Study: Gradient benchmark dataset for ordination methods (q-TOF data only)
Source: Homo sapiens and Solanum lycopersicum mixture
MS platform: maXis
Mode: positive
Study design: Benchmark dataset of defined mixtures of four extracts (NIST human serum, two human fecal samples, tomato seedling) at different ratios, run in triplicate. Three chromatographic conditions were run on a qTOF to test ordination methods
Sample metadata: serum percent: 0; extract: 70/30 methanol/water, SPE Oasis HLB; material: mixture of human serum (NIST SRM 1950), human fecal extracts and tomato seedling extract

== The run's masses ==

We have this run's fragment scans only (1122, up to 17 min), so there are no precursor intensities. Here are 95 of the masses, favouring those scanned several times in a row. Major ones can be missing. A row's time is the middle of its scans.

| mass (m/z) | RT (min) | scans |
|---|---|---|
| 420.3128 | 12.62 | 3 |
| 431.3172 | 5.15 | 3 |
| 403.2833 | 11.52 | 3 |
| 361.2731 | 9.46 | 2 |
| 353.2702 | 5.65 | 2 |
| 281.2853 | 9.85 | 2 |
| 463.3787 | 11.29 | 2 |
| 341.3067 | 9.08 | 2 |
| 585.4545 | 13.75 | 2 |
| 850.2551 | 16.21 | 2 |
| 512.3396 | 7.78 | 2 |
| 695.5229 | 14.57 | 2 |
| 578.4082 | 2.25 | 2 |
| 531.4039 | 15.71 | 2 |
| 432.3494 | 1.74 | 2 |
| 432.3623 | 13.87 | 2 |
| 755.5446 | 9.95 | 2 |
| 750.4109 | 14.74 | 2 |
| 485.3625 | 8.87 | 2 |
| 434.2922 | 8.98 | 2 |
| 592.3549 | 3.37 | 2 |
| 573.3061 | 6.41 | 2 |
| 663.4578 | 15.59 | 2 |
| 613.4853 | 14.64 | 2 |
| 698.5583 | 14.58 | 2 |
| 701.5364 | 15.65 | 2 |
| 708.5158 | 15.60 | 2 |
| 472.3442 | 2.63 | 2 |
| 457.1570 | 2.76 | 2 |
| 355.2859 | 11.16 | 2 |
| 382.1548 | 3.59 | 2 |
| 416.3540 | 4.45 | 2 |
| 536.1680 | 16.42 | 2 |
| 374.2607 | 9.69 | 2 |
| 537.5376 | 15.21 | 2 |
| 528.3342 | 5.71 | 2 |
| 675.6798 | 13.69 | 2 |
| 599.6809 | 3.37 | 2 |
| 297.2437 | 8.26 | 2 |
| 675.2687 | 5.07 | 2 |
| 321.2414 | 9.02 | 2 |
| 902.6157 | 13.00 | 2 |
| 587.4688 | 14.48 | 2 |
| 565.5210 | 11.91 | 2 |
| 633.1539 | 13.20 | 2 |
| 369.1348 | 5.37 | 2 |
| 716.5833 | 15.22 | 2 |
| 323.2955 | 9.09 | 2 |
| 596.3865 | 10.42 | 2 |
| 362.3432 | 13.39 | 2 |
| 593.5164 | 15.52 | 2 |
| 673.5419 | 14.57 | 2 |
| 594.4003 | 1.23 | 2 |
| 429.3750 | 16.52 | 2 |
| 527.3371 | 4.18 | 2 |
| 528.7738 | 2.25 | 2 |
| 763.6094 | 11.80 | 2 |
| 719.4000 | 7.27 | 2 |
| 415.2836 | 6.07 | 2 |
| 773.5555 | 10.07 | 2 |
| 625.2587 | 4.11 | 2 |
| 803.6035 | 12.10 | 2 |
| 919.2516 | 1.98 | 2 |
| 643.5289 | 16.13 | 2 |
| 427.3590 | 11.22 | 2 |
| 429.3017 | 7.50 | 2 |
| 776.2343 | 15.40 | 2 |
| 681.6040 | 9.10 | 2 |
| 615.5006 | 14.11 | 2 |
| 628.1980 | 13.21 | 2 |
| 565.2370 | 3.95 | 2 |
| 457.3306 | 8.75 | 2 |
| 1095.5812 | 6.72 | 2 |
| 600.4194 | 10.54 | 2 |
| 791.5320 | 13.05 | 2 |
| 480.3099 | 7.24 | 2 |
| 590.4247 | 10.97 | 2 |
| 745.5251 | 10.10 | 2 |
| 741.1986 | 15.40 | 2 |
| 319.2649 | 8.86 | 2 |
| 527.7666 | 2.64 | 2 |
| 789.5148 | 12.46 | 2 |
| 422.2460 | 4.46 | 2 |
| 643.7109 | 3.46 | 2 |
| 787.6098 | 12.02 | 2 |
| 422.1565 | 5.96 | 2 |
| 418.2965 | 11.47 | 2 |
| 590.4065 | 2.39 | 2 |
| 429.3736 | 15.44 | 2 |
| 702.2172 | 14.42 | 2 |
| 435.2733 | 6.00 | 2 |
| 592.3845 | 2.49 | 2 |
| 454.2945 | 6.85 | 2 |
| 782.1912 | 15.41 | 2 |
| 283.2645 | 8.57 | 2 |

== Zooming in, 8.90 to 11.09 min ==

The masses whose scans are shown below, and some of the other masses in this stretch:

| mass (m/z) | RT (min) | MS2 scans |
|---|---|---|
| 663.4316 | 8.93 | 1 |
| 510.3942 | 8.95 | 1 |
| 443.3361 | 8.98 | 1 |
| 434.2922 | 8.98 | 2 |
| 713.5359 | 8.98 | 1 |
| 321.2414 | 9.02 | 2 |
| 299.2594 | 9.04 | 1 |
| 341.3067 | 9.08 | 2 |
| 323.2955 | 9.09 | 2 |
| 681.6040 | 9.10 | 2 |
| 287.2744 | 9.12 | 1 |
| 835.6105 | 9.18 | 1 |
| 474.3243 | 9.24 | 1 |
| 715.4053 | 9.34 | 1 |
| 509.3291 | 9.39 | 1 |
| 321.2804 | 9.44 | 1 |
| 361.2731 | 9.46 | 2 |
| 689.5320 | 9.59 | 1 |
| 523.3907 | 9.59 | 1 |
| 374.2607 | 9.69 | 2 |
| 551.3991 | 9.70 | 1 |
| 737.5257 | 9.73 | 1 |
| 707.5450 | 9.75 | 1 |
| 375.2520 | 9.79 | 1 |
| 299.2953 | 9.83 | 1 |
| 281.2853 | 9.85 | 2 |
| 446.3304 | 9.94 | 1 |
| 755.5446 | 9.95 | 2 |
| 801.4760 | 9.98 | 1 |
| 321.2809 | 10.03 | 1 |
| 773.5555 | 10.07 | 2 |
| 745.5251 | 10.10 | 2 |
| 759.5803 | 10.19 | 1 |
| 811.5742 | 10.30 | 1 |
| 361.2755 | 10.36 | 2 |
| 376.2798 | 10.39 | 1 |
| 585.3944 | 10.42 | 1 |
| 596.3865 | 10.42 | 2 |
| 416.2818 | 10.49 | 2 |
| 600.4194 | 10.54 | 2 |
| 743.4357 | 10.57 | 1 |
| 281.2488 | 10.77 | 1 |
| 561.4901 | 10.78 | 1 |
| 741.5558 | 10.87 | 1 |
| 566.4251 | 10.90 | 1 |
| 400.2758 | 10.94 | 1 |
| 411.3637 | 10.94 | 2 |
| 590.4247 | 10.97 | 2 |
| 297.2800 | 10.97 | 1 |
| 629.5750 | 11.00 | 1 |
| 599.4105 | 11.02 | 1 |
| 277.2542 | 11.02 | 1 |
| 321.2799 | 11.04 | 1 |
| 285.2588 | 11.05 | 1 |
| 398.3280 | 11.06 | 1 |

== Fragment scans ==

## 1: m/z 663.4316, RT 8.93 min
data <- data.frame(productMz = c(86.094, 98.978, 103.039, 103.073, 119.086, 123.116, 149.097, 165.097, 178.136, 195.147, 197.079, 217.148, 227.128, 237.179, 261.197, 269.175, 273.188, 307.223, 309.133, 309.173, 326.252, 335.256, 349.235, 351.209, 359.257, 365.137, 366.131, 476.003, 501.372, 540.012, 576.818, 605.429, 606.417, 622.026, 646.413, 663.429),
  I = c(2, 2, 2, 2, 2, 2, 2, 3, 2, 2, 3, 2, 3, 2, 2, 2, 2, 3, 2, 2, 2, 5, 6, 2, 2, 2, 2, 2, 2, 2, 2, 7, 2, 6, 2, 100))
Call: By mass alone: 123.116 C9H15+, 119.086 C9H11+, 103.039 C4H7O3+.

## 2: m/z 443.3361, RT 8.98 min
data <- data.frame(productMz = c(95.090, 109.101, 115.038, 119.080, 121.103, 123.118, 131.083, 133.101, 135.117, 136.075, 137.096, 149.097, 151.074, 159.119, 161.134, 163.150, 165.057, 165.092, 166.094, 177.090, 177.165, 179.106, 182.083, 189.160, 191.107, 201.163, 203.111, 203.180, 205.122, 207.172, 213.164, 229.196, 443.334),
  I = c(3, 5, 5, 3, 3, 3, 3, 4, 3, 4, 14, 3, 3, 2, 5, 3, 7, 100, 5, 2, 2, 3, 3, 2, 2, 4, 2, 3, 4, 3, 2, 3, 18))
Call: By mass alone: 137.096 C9H13O+, 109.101 C8H13+.

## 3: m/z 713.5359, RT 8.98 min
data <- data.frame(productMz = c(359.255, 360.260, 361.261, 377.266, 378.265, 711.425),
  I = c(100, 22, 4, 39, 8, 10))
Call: Tentative composition C42H74NaO7+. Another ion of the same compound would help confirm this. (p = 0.67).
Assigned peaks: 359.255 = C21H36NaO3+ | 377.266 = C21H38NaO4+

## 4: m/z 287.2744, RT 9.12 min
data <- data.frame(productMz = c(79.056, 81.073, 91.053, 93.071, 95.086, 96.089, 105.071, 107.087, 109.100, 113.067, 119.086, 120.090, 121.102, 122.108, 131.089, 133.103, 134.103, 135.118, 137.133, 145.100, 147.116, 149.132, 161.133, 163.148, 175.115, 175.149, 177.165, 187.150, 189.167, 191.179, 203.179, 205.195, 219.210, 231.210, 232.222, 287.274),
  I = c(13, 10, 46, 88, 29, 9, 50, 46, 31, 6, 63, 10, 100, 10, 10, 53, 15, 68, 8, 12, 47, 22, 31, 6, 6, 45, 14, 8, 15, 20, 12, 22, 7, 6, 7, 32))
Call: The ion is C21H35+. Another ion of the same compound would help confirm this.

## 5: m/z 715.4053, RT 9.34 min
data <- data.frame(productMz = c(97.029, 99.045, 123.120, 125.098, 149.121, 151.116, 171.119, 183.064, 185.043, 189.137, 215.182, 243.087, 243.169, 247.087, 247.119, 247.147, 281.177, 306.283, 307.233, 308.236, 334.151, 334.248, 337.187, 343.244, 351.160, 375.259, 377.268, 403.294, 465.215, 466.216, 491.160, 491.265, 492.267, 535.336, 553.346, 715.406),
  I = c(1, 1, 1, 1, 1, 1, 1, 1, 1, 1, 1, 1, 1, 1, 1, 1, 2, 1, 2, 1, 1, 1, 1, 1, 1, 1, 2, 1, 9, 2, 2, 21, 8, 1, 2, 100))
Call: Tentative composition C38H60NaO11+. (p = 0.52).
Assigned peaks: 97.029 = C5H5O2+ | 99.045 = C5H7O2+ | 185.043 = C6H10NaO5+ | 243.087 = C11H15O6+ | 351.160 = C22H23O4+ | 465.215 = C24H33O9+ | 715.406 = C38H60NaO11+ (precursor)

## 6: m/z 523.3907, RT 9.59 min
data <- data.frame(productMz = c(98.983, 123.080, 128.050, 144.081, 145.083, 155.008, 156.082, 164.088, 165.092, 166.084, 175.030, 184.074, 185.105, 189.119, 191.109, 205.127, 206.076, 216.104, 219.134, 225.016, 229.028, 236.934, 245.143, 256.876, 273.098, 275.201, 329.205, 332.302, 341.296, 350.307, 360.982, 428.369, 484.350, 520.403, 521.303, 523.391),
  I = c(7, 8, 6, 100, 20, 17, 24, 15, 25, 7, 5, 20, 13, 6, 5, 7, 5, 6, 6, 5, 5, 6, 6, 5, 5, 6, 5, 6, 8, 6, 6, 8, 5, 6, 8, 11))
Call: By mass alone: 156.082 C11H10N+, 144.081 C10H10N+, 128.050 C9H6N+.

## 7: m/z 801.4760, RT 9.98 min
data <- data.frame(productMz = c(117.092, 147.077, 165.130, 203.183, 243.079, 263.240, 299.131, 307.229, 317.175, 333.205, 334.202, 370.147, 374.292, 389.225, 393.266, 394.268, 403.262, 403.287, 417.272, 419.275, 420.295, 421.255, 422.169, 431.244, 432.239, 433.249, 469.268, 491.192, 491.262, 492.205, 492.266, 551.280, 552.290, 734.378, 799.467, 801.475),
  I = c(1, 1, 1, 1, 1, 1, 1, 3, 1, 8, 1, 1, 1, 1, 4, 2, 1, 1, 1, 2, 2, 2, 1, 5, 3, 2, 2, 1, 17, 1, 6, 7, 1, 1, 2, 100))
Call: By mass alone: 117.092 C6H13O2+.

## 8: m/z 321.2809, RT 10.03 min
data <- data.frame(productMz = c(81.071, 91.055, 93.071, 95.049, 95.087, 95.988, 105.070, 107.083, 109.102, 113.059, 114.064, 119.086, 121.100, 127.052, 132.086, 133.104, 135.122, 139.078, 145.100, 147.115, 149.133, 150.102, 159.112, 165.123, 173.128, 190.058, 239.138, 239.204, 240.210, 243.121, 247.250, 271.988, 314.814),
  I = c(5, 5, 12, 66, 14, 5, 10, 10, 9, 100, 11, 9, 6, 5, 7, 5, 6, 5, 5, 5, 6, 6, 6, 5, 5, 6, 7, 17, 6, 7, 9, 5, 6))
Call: Tentative composition C21H37O2+. This scan alone may not settle the call. (p = 0.86).
Chance of each structure for C21H36O2 [M+H]+: pregnanediol, CC(O)C1CCC2C3CCC4CC(O)CCC4(C)C3CCC12C 0.23 | bolasterone m, CC1CC2CC(O)CCC2(C)C2CCC3(C)C(CCC3(C)O)C12 0.03 | something else 0.74
Assigned peaks: 91.055 = C7H7+ | 95.049 = C6H7O+ | 95.087 = C7H11+ | 105.070 = C8H9+ | 109.102 = C8H13+ | 113.059 = C6H9O2+ | 119.086 = C9H11+ | 149.133 = C11H17+

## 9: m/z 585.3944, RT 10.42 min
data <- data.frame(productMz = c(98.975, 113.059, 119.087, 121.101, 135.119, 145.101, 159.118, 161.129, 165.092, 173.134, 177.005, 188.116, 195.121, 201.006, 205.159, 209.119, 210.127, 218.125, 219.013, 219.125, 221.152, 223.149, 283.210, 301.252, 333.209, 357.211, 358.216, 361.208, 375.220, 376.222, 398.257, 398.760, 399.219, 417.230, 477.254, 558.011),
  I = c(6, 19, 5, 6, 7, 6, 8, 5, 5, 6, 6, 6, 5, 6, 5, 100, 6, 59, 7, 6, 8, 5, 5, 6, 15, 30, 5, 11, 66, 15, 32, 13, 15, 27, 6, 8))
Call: By mass alone: 173.134 C13H17+, 161.129 C7H17N2O2+, 159.118 C12H15+, 145.101 C11H13+, 121.101 C9H13+, 119.087 C9H11+.

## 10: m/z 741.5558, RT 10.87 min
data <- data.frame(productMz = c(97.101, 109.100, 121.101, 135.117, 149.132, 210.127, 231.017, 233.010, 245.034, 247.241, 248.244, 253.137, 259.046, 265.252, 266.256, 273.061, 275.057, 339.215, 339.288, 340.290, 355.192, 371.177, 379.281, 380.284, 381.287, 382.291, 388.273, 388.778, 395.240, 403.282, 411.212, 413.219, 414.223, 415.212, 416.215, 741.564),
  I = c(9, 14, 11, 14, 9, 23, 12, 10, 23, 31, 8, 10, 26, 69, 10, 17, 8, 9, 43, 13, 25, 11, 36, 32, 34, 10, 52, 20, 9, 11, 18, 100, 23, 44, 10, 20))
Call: By mass alone: 135.117 C10H15+, 121.101 C9H13+, 109.100 C8H13+, 97.101 C7H13+.

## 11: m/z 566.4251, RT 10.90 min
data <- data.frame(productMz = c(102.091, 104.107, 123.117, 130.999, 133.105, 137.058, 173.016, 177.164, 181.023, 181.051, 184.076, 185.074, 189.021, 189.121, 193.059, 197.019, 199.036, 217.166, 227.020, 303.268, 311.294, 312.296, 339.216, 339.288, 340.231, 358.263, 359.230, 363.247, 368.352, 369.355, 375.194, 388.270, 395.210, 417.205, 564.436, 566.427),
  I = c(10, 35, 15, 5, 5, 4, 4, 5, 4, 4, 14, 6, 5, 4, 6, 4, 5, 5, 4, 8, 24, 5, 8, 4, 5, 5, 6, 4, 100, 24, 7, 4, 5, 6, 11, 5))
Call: By mass alone: 123.117 C9H15+, 104.107 C5H14NO+. Often a marker: 104.107 (choline); isomers are possible.

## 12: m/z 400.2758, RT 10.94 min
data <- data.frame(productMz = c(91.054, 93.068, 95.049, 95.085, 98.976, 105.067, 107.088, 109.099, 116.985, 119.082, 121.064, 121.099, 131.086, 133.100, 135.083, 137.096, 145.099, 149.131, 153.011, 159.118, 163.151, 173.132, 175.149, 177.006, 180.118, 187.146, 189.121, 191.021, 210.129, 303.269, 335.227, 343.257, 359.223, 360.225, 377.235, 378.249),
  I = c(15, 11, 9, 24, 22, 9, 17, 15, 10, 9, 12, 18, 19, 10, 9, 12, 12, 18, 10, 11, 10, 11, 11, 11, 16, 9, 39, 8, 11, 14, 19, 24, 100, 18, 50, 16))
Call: By mass alone: 173.132 C13H17+, 137.096 C9H13O+, 131.086 C10H11+, 119.082 C4H11N2O2+, 95.085 C7H11+, 91.054 C7H7+.

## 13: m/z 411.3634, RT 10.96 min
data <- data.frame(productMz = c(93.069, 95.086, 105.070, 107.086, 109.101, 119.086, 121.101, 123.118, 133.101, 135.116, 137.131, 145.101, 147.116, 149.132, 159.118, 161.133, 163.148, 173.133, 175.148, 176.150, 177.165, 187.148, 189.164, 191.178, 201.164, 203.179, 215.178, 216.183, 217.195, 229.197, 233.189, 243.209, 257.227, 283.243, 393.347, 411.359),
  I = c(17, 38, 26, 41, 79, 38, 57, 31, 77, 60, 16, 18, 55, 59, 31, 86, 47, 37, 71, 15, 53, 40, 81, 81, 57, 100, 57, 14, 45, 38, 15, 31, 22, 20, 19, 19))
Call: C29H47O+; most likely C29H46O as [M+H]+. No structure assigned. (p = 0.80).
Chance of each structure for C29H46O [M+H]+: CC1(C)CCC2CCC3(C)C(=CCC4C5(C)CCC(=O)C(C)(C)C5CCC43C)C2C1 0.12 | something else 0.88
Assigned peaks: 95.086 = C7H11+ | 105.070 = C8H9+ | 107.086 = C8H11+ | 109.101 = C8H13+ | 119.086 = C9H11+ | 121.101 = C9H13+ | 123.118 = C9H15+ | 133.101 = C10H13+ | 135.116 = C10H15+ | 145.101 = C11H13+ | 149.132 = C11H17+ | 161.133 = C12H17+ | 163.148 = C12H19+ | 173.133 = C13H17+ | 175.148 = C13H19+ | 177.165 = C13H21+ | 187.148 = C14H19+ | 189.164 = C14H21+ | 201.164 = C15H21+ | 203.179 = C15H23+ | 217.195 = C16H25+ | 233.189 = C16H25O+ | 257.227 = C19H29+ | 283.243 = C21H31+ | 411.359 = C29H47O+ (precursor)

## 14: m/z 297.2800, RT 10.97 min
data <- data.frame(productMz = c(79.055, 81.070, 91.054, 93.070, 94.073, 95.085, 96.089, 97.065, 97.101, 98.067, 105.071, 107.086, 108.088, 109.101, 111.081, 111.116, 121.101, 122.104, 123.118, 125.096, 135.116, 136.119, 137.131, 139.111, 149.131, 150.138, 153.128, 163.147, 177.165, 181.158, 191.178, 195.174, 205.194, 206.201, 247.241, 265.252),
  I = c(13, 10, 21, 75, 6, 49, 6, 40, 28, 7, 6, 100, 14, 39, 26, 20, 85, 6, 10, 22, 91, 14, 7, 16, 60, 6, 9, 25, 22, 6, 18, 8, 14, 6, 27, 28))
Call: C19H37O2+; most likely C19H36O2 as [M+H]+. No structure assigned. (p = 0.82). Class: Fatty Acyls.
Assigned peaks: 79.055 = C6H7+ | 81.070 = C6H9+ | 91.054 = C7H7+ | 93.070 = C7H9+ | 95.085 = C7H11+ | 97.065 = C6H9O+ | 97.101 = C7H13+ | 107.086 = C8H11+ | 109.101 = C8H13+ | 111.081 = C7H11O+ | 111.116 = C8H15+ | 121.101 = C9H13+ | 123.118 = C9H15+ | 125.096 = C8H13O+ | 135.116 = C10H15+ | 139.111 = C9H15O+ | 153.128 = C10H17O+ | 195.174 = C13H23O+ | 247.241 = C18H31+ | 265.252 = C18H33O+ (CH4O lost)

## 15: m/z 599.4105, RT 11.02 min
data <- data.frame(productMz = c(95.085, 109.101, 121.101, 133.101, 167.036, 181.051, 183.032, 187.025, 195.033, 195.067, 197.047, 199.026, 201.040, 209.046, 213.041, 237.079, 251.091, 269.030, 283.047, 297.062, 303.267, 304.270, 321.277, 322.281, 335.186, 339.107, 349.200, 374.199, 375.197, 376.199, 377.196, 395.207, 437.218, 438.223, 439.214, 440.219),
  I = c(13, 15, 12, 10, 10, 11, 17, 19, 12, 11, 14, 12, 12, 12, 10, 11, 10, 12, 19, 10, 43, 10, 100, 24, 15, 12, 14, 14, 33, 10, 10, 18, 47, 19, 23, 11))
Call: By mass alone: 133.101 C10H13+, 121.101 C9H13+, 109.101 C8H13+, 95.085 C7H11+.

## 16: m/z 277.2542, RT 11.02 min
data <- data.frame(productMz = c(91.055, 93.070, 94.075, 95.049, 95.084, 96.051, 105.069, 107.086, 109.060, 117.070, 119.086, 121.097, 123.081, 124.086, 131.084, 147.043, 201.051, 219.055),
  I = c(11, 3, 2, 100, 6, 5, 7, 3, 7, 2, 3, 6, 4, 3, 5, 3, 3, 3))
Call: C19H33O+; most likely C19H32O as [M+H]+. No structure assigned. This scan alone may not settle the call. (p = 0.90).
Chance of each structure for C19H32O [M+H]+: 3-tridecylphenol, CCCCCCCCCCCCCc1cccc(O)c1 0.34 | 2-[(E)-pentadec-1-enyl]furan, CCCCCCCCCCCCCC=Cc1ccco1 0.09 | something else 0.57
Assigned peaks: 95.049 = C6H7O+

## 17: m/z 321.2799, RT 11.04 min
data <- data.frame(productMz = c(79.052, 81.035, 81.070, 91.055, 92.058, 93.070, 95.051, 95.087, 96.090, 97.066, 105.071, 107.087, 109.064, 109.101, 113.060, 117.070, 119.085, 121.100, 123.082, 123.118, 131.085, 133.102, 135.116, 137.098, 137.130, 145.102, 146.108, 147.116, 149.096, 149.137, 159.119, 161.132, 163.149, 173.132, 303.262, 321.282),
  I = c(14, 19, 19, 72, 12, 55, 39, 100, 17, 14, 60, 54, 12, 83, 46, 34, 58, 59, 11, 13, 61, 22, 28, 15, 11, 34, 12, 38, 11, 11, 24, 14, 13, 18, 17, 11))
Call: C21H37O2+; most likely C21H36O2 as [M+H]+. No structure assigned. (p = 0.89).
Chance of each structure for C21H36O2 [M+H]+: pregnanediol, CC(O)C1CCC2C3CCC4CC(O)CCC4(C)C3CCC12C 0.10 | bolasterone m, CC1CC2CC(O)CCC2(C)C2CCC3(C)C(CCC3(C)O)C12 0.06 | CC12CCCC(CO)C1CCC1C2CCC2(C)C1CCC2(C)O 0.04 | something else 0.80
Assigned peaks: 81.070 = C6H9+ | 91.055 = C7H7+ | 93.070 = C7H9+ | 105.071 = C8H9+ | 109.064 = C7H9O+ | 109.101 = C8H13+ | 113.060 = C6H9O2+ | 117.070 = C9H9+ | 119.085 = C9H11+ | 121.100 = C9H13+ | 133.102 = C10H13+ | 135.116 = C10H15+ | 145.102 = C11H13+ | 147.116 = C11H15+ | 149.096 = C10H13O+ | 161.132 = C12H17+ | 173.132 = C13H17+ | 321.282 = C21H37O2+ (precursor)

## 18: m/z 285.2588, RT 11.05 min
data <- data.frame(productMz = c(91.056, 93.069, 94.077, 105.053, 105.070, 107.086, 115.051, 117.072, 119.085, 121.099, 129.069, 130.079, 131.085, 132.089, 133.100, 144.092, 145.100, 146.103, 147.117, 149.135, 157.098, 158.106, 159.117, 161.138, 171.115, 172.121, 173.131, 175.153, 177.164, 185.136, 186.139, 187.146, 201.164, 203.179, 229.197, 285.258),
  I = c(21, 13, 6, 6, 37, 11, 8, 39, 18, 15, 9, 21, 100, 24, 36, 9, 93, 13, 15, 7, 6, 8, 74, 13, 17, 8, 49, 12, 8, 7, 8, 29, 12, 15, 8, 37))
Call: Tentative composition C21H33+. Another ion of the same compound would help confirm this. (p = 0.78).
Assigned peaks: 105.070 = C8H9+ | 107.086 = C8H11+ | 119.085 = C9H11+ | 131.085 = C10H11+ | 145.100 = C11H13+ | 147.117 = C11H15+ | 159.117 = C12H15+ | 177.164 = C13H21+ | 201.164 = C15H21+ (C6H12 lost) | 203.179 = C15H23+ (C6H10 lost) | 229.197 = C17H25+ (C4H8 lost) | 285.258 = C21H33+ (precursor)

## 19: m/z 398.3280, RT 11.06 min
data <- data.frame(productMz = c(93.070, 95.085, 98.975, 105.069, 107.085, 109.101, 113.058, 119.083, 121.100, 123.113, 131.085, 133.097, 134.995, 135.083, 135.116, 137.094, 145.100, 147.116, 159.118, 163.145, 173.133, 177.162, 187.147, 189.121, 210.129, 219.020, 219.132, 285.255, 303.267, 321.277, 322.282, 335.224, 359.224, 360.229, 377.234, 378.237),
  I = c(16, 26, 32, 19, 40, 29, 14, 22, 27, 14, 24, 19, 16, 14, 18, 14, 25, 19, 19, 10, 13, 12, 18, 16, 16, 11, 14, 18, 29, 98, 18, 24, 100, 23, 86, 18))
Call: By mass alone: 173.133 C13H17+, 145.100 C11H13+, 133.097 C5H13N2O2+, 131.085 C10H11+, 109.101 C8H13+, 107.085 C8H11+, 105.069 C8H9+, 95.085 C7H11+, 93.070 C7H9+.

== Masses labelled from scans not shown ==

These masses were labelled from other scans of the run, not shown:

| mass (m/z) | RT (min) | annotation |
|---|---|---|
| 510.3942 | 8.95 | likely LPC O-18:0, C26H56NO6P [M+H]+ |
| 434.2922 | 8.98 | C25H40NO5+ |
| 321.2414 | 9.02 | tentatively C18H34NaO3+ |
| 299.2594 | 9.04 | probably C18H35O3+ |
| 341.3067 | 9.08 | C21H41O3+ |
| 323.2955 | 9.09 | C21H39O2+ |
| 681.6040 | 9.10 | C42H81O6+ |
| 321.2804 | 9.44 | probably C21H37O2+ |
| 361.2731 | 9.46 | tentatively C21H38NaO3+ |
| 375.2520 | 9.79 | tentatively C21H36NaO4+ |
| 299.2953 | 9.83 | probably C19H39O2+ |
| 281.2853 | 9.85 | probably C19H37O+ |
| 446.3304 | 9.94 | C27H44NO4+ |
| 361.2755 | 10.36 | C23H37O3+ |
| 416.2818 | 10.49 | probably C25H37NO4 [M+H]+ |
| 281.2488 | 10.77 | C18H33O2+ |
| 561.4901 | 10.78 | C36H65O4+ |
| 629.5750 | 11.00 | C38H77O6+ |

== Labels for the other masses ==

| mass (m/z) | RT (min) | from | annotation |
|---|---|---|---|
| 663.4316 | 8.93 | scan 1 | not assigned |
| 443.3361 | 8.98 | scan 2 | not assigned |
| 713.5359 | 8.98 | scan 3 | tentatively C42H74NaO7+ |
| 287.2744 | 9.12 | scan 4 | probably C21H35+ |
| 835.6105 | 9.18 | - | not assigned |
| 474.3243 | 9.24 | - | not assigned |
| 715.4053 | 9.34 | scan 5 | tentatively C38H60NaO11+ |
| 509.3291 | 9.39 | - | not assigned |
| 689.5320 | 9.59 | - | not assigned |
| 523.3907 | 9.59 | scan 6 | not assigned |
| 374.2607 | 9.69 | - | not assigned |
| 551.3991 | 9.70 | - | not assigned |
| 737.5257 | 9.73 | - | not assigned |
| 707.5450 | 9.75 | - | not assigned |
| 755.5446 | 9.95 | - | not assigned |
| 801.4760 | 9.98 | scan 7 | not assigned |
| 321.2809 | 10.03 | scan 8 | tentatively C21H37O2+ |
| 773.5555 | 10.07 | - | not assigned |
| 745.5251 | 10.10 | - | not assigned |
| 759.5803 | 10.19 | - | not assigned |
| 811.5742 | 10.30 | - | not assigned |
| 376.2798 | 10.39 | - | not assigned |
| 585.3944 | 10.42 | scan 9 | not assigned |
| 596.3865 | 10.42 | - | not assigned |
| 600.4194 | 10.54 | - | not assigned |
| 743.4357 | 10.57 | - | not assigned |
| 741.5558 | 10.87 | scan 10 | not assigned |
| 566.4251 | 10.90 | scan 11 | not assigned |
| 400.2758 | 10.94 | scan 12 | not assigned |
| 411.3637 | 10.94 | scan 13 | probably C29H46O [M+H]+ |
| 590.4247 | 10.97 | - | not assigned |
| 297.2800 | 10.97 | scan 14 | probably C19H36O2 [M+H]+ |
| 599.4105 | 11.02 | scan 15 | not assigned |
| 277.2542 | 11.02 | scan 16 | probably C19H32O [M+H]+ |
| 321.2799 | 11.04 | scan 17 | probably C21H36O2 [M+H]+ |
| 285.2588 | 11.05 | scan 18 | tentatively C21H33+ |
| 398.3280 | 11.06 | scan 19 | not assigned |